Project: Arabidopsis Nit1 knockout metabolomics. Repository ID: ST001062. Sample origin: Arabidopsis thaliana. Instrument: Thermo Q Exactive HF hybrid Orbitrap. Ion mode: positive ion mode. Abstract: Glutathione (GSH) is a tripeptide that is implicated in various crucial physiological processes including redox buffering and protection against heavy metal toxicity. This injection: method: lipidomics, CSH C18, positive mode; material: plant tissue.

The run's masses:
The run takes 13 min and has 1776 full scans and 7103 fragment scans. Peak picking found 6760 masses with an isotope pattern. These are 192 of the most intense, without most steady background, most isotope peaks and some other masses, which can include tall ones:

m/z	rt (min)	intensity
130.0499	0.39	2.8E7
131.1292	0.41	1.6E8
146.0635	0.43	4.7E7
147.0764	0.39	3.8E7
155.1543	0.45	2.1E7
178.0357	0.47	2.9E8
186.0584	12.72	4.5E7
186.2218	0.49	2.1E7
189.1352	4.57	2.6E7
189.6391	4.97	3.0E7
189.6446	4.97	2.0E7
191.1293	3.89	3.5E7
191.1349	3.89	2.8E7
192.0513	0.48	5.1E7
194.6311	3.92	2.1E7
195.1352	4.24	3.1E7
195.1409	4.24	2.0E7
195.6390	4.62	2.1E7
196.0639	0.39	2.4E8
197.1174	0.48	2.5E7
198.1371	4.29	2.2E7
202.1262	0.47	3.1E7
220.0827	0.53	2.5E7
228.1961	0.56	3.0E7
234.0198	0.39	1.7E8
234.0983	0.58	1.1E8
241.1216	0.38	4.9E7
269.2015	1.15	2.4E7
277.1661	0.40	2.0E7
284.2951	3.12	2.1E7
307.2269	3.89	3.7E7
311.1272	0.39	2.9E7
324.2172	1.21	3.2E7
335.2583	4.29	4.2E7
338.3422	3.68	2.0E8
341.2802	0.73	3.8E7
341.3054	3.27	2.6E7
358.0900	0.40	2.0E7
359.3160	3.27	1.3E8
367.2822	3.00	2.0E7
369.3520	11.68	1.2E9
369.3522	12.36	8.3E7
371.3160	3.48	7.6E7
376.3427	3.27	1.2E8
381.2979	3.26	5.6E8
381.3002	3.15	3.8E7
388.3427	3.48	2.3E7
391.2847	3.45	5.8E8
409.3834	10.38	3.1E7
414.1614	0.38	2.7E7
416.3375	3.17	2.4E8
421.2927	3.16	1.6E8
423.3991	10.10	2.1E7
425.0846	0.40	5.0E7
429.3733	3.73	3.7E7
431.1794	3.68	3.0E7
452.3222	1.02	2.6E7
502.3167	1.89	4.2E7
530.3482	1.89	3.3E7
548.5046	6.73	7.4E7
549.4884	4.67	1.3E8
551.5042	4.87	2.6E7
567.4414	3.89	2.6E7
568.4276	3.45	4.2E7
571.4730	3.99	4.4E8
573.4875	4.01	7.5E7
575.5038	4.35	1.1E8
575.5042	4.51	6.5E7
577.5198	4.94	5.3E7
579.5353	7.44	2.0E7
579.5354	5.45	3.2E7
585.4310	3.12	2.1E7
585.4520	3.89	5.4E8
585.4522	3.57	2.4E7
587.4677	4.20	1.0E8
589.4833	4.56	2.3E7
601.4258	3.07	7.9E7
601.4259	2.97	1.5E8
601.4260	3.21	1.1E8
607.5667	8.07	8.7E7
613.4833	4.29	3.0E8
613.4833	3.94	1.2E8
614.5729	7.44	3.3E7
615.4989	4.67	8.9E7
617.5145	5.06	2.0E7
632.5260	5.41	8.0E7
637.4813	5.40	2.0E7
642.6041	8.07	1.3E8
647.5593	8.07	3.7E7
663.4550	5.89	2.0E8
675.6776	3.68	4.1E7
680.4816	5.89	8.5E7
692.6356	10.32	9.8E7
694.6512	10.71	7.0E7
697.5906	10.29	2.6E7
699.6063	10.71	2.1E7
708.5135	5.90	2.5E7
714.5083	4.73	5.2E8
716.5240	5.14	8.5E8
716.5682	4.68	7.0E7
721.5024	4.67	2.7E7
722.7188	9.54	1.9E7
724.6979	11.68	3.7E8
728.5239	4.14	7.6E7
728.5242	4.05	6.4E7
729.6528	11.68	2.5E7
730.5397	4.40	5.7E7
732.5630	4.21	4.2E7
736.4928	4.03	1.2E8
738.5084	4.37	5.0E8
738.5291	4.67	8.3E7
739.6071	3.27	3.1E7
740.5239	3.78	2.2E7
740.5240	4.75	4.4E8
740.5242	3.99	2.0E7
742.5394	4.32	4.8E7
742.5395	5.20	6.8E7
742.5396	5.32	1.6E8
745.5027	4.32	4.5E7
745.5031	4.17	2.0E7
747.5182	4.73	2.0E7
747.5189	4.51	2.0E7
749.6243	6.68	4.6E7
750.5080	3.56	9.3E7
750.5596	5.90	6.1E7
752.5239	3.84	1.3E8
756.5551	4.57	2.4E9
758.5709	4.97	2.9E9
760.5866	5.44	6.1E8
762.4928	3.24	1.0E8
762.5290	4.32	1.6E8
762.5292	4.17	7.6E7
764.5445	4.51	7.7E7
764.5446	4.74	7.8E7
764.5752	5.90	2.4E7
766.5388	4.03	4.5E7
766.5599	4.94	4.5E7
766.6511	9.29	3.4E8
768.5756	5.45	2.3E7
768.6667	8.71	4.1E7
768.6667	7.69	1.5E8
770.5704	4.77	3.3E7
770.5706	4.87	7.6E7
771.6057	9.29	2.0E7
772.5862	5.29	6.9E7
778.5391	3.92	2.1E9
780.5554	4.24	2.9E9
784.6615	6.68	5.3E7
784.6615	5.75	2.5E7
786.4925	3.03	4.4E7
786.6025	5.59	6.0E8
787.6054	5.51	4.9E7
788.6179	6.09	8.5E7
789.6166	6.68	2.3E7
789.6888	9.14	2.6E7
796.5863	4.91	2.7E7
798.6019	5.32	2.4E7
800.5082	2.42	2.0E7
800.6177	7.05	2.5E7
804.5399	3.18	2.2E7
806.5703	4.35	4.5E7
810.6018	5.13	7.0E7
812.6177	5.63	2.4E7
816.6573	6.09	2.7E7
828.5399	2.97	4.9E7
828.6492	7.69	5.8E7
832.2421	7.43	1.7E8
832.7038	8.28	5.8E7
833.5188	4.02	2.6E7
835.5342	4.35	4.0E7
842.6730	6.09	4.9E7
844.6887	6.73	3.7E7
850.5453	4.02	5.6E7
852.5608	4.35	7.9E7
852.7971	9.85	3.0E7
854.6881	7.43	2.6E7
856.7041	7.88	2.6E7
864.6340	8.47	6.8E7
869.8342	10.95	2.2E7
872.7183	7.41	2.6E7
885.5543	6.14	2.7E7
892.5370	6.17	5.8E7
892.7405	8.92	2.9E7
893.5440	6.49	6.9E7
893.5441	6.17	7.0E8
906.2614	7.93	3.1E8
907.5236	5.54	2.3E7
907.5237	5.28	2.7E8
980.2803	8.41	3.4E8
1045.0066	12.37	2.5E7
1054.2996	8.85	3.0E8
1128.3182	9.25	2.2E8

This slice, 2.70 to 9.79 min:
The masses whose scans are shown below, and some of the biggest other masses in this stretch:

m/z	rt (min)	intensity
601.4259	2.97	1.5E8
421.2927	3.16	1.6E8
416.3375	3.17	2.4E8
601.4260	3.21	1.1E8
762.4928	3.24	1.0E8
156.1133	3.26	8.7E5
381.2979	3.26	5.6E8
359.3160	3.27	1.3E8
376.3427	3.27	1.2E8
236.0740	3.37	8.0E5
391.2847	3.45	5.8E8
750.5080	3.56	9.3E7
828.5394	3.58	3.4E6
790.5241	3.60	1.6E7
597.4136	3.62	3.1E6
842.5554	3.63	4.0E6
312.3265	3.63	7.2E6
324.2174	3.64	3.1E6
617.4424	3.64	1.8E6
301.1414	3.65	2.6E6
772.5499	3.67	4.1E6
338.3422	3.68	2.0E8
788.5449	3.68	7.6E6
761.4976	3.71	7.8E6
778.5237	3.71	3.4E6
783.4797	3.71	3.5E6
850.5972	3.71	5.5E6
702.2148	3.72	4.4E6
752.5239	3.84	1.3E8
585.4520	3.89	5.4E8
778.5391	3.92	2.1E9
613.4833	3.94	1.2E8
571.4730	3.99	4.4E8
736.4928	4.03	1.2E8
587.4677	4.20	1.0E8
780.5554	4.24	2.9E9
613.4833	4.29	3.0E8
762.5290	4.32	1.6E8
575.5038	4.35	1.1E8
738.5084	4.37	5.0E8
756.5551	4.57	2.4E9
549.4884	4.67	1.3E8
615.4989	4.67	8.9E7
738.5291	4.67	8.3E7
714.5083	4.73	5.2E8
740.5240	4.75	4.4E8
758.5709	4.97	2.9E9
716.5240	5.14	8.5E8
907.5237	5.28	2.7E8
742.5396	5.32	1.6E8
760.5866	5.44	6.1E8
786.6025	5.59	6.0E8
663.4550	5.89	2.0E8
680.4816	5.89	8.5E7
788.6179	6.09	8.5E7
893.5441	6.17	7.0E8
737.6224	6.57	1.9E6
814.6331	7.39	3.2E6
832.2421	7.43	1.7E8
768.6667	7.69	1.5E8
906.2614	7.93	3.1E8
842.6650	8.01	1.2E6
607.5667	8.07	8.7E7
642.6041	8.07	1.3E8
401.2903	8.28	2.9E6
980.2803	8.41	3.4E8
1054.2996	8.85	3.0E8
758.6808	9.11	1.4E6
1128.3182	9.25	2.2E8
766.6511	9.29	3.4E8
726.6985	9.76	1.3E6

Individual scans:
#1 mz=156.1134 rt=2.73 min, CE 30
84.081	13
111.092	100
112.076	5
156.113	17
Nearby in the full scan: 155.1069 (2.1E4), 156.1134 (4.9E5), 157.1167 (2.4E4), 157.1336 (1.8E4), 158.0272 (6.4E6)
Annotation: C7H14N3O+; most likely C7H13N3O as [M+H]+. No structure assigned. Class: Carboxylic acids and derivatives.
Annotated peaks: 84.081 = C5H10N+ (loss of C2H4N2O); 111.092 = C6H11N2+ (loss of CH3NO); 112.076 = C6H10NO+ (loss of CH4N2); 156.113 = precursor

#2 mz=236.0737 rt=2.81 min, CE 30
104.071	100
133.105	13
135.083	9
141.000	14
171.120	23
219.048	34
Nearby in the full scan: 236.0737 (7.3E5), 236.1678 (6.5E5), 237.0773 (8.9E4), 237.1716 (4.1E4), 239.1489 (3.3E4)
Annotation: Best ion formula, uncertain: C12H14NO2S+. Another ion of the same compound would help confirm this.
Annotated peaks: 141.000 = C6H5O2S+ (loss of C6H9N); 219.048 = C12H11O2S+ (loss of NH3)

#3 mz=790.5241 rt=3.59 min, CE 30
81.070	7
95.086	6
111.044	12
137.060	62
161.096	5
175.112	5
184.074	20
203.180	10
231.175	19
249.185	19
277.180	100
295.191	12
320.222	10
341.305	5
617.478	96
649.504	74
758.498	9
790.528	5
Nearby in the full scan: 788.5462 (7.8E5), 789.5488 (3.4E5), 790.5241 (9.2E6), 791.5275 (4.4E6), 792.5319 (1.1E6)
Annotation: Best ion formula, uncertain: C41H77NO11P+. Class: Glycerophospholipids.
Annotated peaks: 81.070 = C6H9+; 95.086 = C7H11+; 111.044 = C6H7O2+; 137.060 = C8H9O2+; 161.096 = C11H13O+; 175.112 = C12H15O+; 184.074 = C5H15NO4P+; 203.180 = C15H23+; 231.175 = C16H23O+; 249.185 = C16H25O2+; 277.180 = C17H25O3+; 295.191 = C17H27O4+; 320.222 = C19H30NO3+; 341.305 = C21H41O3+; 617.478 = C38H65O6+; 649.504 = C39H69O7+; 758.498 = C40H73NO10P+ (loss of CH4O); 790.528 = precursor

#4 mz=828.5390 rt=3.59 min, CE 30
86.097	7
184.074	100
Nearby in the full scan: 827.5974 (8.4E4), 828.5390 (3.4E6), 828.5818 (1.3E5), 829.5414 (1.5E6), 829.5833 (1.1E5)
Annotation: Likely the lipid PC 36:5;O3 (C44H78NO11P, [M+H]+).
Annotated peaks: 86.097 = C5H12N+; 184.074 = C5H15NO4P+

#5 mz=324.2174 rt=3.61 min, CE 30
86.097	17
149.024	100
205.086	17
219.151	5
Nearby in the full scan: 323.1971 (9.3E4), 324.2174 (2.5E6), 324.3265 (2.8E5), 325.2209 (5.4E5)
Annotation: Likely Dipentyl phthalate, CCCCCOC(=O)c1ccccc1C(=O)OCCCCC or a close isomer (C18H26O4, [M+NH4]+). Class: Benzene and substituted derivatives.
Annotated peaks: 149.024 = C8H5O3+

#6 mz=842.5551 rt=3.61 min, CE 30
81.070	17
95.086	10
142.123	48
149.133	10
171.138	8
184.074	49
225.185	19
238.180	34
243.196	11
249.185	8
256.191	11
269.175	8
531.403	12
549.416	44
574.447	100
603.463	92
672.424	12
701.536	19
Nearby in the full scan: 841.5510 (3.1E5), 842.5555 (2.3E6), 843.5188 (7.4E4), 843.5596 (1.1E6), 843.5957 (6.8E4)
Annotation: Neutral losses: C2H8NO4P to 701.536. By mass alone: 171.138 C10H19O2+, 149.133 C11H17+, 142.123 C8H16NO+, 95.086 C7H11+, 81.070 C6H9+. No formula scored well. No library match.

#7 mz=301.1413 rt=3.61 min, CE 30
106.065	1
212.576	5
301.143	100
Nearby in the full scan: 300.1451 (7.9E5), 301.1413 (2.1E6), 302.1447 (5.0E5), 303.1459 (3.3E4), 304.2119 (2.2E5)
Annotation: Composition C16H22NaO4+; not identified further. Another ion of the same compound would help confirm this.

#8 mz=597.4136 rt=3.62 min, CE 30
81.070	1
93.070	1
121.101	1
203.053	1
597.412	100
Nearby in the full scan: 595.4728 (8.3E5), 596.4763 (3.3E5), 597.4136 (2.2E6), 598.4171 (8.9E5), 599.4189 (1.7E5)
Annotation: Best ion formula, uncertain: C35H58NaO6+. This scan alone may not settle the call.
Structure candidates for C35H58O6 [M+Na]+, most likely first: Clerosterol glucoside, C=C(C)C(CC)CCC(C)C1CCC2C3CC=C4CC(OC5OC(CO)C(O)C(O)C5O)CCC4(C)C3CCC12C (10%); none of these (90%)
Annotated peaks: 81.070 = C6H9+; 93.070 = C7H9+; 121.101 = C9H13+; 203.053 = C6H12NaO6+; 597.412 = precursor

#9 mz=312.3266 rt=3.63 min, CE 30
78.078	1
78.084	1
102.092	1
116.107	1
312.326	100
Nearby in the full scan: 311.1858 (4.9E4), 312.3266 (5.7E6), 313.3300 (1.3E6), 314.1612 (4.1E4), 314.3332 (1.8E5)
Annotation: Composition C20H42NO+; not identified further. This scan alone may not settle the call.

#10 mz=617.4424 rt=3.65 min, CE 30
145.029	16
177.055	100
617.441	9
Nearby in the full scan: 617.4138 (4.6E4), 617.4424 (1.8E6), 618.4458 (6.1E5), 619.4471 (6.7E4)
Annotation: Tentatively COc1cc(C=CC(=O)OCC2COC(=O)CCCCCCCCCCCCCCCCCCCCCCCO2)ccc1O or a related isomer (C37H60O7, [M+H]+).
Structure candidates, most likely first: COc1cc(C=CC(=O)OCC2COC(=O)CCCCCCCCCCCCCCCCCCCCCCCO2)ccc1O as [M+H]+ (32%); COc1cc(C=CC(=O)OCCCCCCCCCCCCCCCCCCCCCCCC(=O)OCC(O)CO)ccc1O as [M+H-H2O]+ (9%); none of these (59%)
Annotated peaks: 145.029 = C9H5O2+; 177.055 = C10H9O3+; 617.441 = precursor

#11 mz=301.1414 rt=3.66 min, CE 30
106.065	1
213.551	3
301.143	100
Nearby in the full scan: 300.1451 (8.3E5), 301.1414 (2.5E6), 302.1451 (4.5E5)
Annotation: Composition C16H22NaO4+; not identified further. Another ion of the same compound would help confirm this.

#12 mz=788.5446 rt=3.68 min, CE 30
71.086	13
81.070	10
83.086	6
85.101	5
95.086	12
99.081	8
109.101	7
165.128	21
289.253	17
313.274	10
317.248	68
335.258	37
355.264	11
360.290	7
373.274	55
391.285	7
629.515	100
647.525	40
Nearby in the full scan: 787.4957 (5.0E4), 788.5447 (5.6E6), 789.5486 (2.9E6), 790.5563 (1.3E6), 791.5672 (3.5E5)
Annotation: Best ion formula, uncertain: C42H79NO10P+. Class: Glycerophospholipids.
Annotated peaks: 71.086 = C5H11+; 81.070 = C6H9+; 83.086 = C6H11+; 85.101 = C6H13+; 95.086 = C7H11+; 99.081 = C6H11O+; 109.101 = C8H13+; 165.128 = C11H17O+; 289.253 = C20H33O+; 313.274 = C19H37O3+; 317.248 = C21H33O2+; 335.258 = C21H35O3+; 355.264 = C24H35O2+; 360.290 = C23H38NO2+; 373.274 = C24H37O3+; 391.285 = C24H39O4+; 629.515 = C40H69O5+; 647.525 = C40H71O6+

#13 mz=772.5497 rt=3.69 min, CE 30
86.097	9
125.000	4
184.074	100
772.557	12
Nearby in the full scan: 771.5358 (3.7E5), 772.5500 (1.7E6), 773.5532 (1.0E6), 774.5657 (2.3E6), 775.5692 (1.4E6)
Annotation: Likely the lipid PC 34:3;O (C42H78NO9P, [M+H]+).
Annotated peaks: 86.097 = C5H12N+; 125.000 = C2H6O4P+; 184.074 = C5H15NO4P+; 772.557 = precursor

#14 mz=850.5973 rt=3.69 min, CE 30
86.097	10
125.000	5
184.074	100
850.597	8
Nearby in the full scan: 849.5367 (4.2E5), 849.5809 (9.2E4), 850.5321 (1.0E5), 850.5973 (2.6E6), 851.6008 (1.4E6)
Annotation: C48H85NO9P+; most likely C48H84NO9P as [M+H]+. No structure assigned. Class: Glycerophospholipids.
Annotated peaks: 86.097 = C5H12N+; 125.000 = C2H6O4P+; 184.074 = C5H15NO4P+; 850.597 = precursor

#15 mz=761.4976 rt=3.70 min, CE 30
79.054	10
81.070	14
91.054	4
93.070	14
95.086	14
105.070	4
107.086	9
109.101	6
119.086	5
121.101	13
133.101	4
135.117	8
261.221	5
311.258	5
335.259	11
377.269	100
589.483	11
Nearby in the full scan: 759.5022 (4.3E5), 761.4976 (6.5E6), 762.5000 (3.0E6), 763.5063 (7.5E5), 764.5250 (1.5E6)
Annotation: Best ion formula, uncertain: C40H74O11P+.
Annotated peaks: 79.054 = C6H7+; 81.070 = C6H9+; 91.054 = C7H7+; 93.070 = C7H9+; 95.086 = C7H11+; 105.070 = C8H9+; 107.086 = C8H11+; 109.101 = C8H13+; 119.086 = C9H11+; 121.101 = C9H13+; 133.101 = C10H13+; 135.117 = C10H15+; 261.221 = C18H29O+; 311.258 = C19H35O3+; 335.259 = C21H35O3+; 377.269 = C23H37O4+; 589.483 = C37H65O5+

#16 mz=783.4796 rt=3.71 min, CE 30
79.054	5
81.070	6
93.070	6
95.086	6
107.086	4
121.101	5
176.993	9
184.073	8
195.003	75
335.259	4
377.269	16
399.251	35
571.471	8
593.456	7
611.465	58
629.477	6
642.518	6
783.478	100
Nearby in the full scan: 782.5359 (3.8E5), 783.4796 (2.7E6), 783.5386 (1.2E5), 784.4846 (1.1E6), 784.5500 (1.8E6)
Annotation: Elutes with scan 15, and the two masses fit one molecule, C40H73O11P, as [M+H]+ there and [M+Na]+ here. That would make the ion C40H73NaO11P+.
Annotated peaks: 79.054 = C6H7+; 81.070 = C6H9+; 93.070 = C7H9+; 95.086 = C7H11+; 107.086 = C8H11+; 121.101 = C9H13+; 176.993 = C3H7NaO5P+; 195.003 = C3H9NaO6P+; 335.259 = C21H35O3+; 377.269 = C23H37O4+; 783.478 = precursor

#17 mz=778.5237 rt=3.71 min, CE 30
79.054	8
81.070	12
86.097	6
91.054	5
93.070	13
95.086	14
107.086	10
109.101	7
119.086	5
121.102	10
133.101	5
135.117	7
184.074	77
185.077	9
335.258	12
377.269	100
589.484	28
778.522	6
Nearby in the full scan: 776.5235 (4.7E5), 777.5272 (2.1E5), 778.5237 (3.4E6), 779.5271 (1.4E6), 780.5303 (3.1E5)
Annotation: Appears at about the same time as scan 15, and the two masses fit one molecule, C40H73O11P, as [M+H]+ there and [M+NH4]+ here. That would make the ion C40H77NO11P+.
Annotated peaks: 79.054 = C6H7+; 81.070 = C6H9+; 91.054 = C7H7+; 93.070 = C7H9+; 95.086 = C7H11+; 107.086 = C8H11+; 109.101 = C8H13+; 119.086 = C9H11+; 121.102 = C9H13+; 133.101 = C10H13+; 135.117 = C10H15+; 184.074 = C5H15NO4P+; 335.258 = C21H35O3+; 377.269 = C23H37O4+; 589.484 = C37H65O5+; 778.522 = precursor

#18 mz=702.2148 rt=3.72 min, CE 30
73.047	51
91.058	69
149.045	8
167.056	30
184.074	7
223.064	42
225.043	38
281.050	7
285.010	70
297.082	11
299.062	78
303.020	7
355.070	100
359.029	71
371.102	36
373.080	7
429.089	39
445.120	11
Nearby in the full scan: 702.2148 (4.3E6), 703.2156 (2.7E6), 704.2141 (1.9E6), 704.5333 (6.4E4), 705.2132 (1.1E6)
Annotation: Reads as siloxane background ion.

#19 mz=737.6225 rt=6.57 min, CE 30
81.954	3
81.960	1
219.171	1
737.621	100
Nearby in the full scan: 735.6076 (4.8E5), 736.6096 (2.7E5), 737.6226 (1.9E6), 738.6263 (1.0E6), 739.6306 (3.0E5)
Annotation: Best ion formula, uncertain: C50H82NaO2+. Another ion of the same compound would help confirm this.

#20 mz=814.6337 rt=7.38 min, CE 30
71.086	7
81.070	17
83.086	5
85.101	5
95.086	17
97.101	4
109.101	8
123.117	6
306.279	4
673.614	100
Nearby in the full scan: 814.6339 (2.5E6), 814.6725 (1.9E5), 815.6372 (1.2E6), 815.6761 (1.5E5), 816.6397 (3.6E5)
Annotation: [M+H]+ of PE 41:2, C46H88NO8P (rule-based lipid annotation).
Annotated peaks: 71.086 = C5H11+; 81.070 = C6H9+; 83.086 = C6H11+; 85.101 = C6H13+; 95.086 = C7H11+; 97.101 = C7H13+; 109.101 = C8H13+; 123.117 = C9H15+; 306.279 = C20H36NO+; 673.614 = C44H81O4+

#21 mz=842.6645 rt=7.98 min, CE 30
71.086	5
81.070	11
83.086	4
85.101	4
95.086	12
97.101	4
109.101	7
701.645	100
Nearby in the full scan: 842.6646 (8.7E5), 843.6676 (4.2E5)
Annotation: Lipid: PE 43:2 (C48H92NO8P, [M+H]+).
Annotated peaks: 71.086 = C5H11+; 81.070 = C6H9+; 83.086 = C6H11+; 85.101 = C6H13+; 95.086 = C7H11+; 97.101 = C7H13+; 109.101 = C8H13+; 701.645 = C46H85O4+

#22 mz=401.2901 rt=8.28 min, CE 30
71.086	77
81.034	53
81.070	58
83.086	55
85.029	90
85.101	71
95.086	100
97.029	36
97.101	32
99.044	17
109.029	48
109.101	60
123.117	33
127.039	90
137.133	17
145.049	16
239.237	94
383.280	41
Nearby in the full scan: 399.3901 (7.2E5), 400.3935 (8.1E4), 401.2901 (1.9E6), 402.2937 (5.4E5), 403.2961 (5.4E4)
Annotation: Composition C22H41O6+; not identified further.
Annotated peaks: 71.086 = C5H11+; 81.034 = C5H5O+; 81.070 = C6H9+; 83.086 = C6H11+; 85.029 = C4H5O2+; 85.101 = C6H13+; 95.086 = C7H11+; 97.029 = C5H5O2+; 97.101 = C7H13+; 99.044 = C5H7O2+; 109.029 = C6H5O2+; 109.101 = C8H13+; 123.117 = C9H15+; 127.039 = C6H7O3+; 137.133 = C10H17+; 145.049 = C6H9O4+; 239.237 = C16H31O+; 383.280 = C22H39O5+ (loss of H2O)

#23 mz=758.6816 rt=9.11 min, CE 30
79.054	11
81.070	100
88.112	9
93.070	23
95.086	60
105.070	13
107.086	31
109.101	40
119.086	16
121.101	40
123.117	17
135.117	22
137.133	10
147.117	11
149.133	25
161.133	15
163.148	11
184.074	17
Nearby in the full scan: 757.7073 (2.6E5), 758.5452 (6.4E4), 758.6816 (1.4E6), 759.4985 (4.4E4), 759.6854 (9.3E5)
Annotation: Precursor ion composition C52H88NO2+; no structure assigned.
Annotated peaks: 79.054 = C6H7+; 81.070 = C6H9+; 93.070 = C7H9+; 95.086 = C7H11+; 105.070 = C8H9+; 107.086 = C8H11+; 109.101 = C8H13+; 119.086 = C9H11+; 121.101 = C9H13+; 123.117 = C9H15+; 135.117 = C10H15+; 137.133 = C10H17+; 147.117 = C11H15+; 149.133 = C11H17+; 161.133 = C12H17+; 163.148 = C12H19+

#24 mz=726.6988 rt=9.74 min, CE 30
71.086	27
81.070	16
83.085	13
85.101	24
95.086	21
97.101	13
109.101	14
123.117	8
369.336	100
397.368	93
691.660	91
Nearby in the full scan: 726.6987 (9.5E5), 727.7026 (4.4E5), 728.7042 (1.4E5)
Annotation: Lipid: DG 20:0_22:0 (C45H88O5, [M+NH4]+).
Annotated peaks: 71.086 = C5H11+; 81.070 = C6H9+; 83.085 = C6H11+; 85.101 = C6H13+; 95.086 = C7H11+; 97.101 = C7H13+; 109.101 = C8H13+; 123.117 = C9H15+; 369.336 = C23H45O3+; 397.368 = C25H49O3+; 691.660 = C45H87O4+ (loss of H2O + NH3)

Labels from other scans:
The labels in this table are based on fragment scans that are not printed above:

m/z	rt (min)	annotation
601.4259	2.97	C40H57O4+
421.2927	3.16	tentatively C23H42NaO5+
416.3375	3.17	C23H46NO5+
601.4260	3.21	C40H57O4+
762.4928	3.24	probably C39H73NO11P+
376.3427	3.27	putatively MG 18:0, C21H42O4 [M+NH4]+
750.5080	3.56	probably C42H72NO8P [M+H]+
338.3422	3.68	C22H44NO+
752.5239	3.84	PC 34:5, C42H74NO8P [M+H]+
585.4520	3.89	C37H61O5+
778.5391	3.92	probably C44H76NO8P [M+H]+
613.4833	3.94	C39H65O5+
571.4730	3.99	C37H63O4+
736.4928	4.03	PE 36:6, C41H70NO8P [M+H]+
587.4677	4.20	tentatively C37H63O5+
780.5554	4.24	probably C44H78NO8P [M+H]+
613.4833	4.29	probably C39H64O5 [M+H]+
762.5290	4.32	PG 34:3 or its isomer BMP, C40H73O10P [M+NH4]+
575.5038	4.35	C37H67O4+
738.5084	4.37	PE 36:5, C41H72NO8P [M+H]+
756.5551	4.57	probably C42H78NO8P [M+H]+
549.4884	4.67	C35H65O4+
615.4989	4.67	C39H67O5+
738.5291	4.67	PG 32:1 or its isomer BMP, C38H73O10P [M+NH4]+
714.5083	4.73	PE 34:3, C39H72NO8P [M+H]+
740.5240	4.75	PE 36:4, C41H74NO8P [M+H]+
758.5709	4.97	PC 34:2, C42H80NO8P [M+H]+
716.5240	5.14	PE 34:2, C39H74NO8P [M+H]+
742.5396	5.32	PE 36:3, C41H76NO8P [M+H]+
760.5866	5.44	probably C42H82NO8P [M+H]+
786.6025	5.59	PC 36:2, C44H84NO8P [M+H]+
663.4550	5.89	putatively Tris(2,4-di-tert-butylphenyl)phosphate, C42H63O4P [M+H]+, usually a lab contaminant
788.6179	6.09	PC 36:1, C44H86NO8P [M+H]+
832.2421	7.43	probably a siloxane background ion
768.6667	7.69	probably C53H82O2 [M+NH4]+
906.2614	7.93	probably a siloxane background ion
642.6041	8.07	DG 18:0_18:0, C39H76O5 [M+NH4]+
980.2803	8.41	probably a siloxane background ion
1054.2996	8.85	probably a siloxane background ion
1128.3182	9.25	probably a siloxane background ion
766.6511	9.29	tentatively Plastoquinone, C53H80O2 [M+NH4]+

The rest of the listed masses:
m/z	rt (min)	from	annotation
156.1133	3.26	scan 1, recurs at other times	probably C7H13N3O [M+H]+ (perhaps background, or a peak's tail)
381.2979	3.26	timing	probably [M+Na]+ of the molecule that gives 376.3427 (putatively MG 18:0)
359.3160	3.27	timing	probably [M+H]+ of the molecule that gives 376.3427 (putatively MG 18:0)
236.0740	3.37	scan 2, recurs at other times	tentatively C12H14NO2S+ (perhaps background, or a peak's tail)
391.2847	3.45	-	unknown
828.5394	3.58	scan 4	likely PC 36:5;O3, C44H78NO11P [M+H]+
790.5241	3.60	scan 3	tentatively C41H77NO11P+
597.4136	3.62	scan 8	tentatively C35H58NaO6+
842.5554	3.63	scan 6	unknown
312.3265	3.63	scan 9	probably C20H42NO+
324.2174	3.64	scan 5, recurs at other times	likely Dipentyl phthalate or an isomer, C18H26O4 [M+NH4]+, usually a lab contaminant (perhaps background, or a peak's tail)
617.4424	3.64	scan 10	tentatively COc1cc(C=CC(=O)OCC2COC(=O)CCCCCCCCCCCCCCCCCCCCCCCO2)ccc1O or an isomer, C37H60O7 [M+H]+
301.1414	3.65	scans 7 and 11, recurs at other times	probably C16H22NaO4+ (perhaps background, or a peak's tail)
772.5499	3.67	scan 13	likely PC 34:3;O, C42H78NO9P [M+H]+
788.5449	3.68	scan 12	tentatively C42H79NO10P+
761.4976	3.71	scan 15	tentatively C40H74O11P+, which with 783.4797 and 778.5237 fits [M+H]+ of C40H73O11P
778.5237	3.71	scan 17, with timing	probably [M+NH4]+ of the molecule that gives 761.4976 (tentatively C40H73O11P)
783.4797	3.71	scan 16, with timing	probably [M+Na]+ of the molecule that gives 761.4976 (tentatively C40H73O11P)
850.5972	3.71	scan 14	probably C48H84NO9P [M+H]+
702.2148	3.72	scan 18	probably a siloxane background ion
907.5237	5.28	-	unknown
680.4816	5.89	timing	probably [M+NH4]+ of the molecule that gives 663.4550 (putatively Tris(2,4-di-tert-butylphenyl)phosphate), usually a lab contaminant
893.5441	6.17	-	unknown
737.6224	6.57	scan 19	tentatively C50H82NaO2+
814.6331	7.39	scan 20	PE 41:2, C46H88NO8P [M+H]+
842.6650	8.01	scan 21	PE 43:2, C48H92NO8P [M+H]+
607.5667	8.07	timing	probably [M+H-H2O]+ of the molecule that gives 642.6041 (DG 18:0_18:0)
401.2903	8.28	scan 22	C22H41O6+
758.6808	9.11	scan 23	C52H88NO2+
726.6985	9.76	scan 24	DG 20:0_22:0, C45H88O5 [M+NH4]+

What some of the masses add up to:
- At 3.27 min, 3 masses probably come from one molecule, putatively MG 18:0 (C21H42O4): 376.3427 [M+NH4]+, 359.3160 [M+H]+ and 381.2979 [M+Na]+.
- At 3.71 min, 3 masses probably come from one molecule, C40H73O11P: 761.4976 [M+H]+, 783.4797 [M+Na]+ and 778.5237 [M+NH4]+.
- At 5.89 min, 2 masses probably come from one molecule, putatively Tris(2,4-di-tert-butylphenyl)phosphate (C42H63O4P), usually a lab contaminant: 663.4550 [M+H]+ and 680.4816 [M+NH4]+.
- At 8.07 min, 2 masses probably come from one molecule, DG 18:0_18:0 (C39H76O5): 642.6041 [M+NH4]+ and 607.5667 [M+H-H2O]+.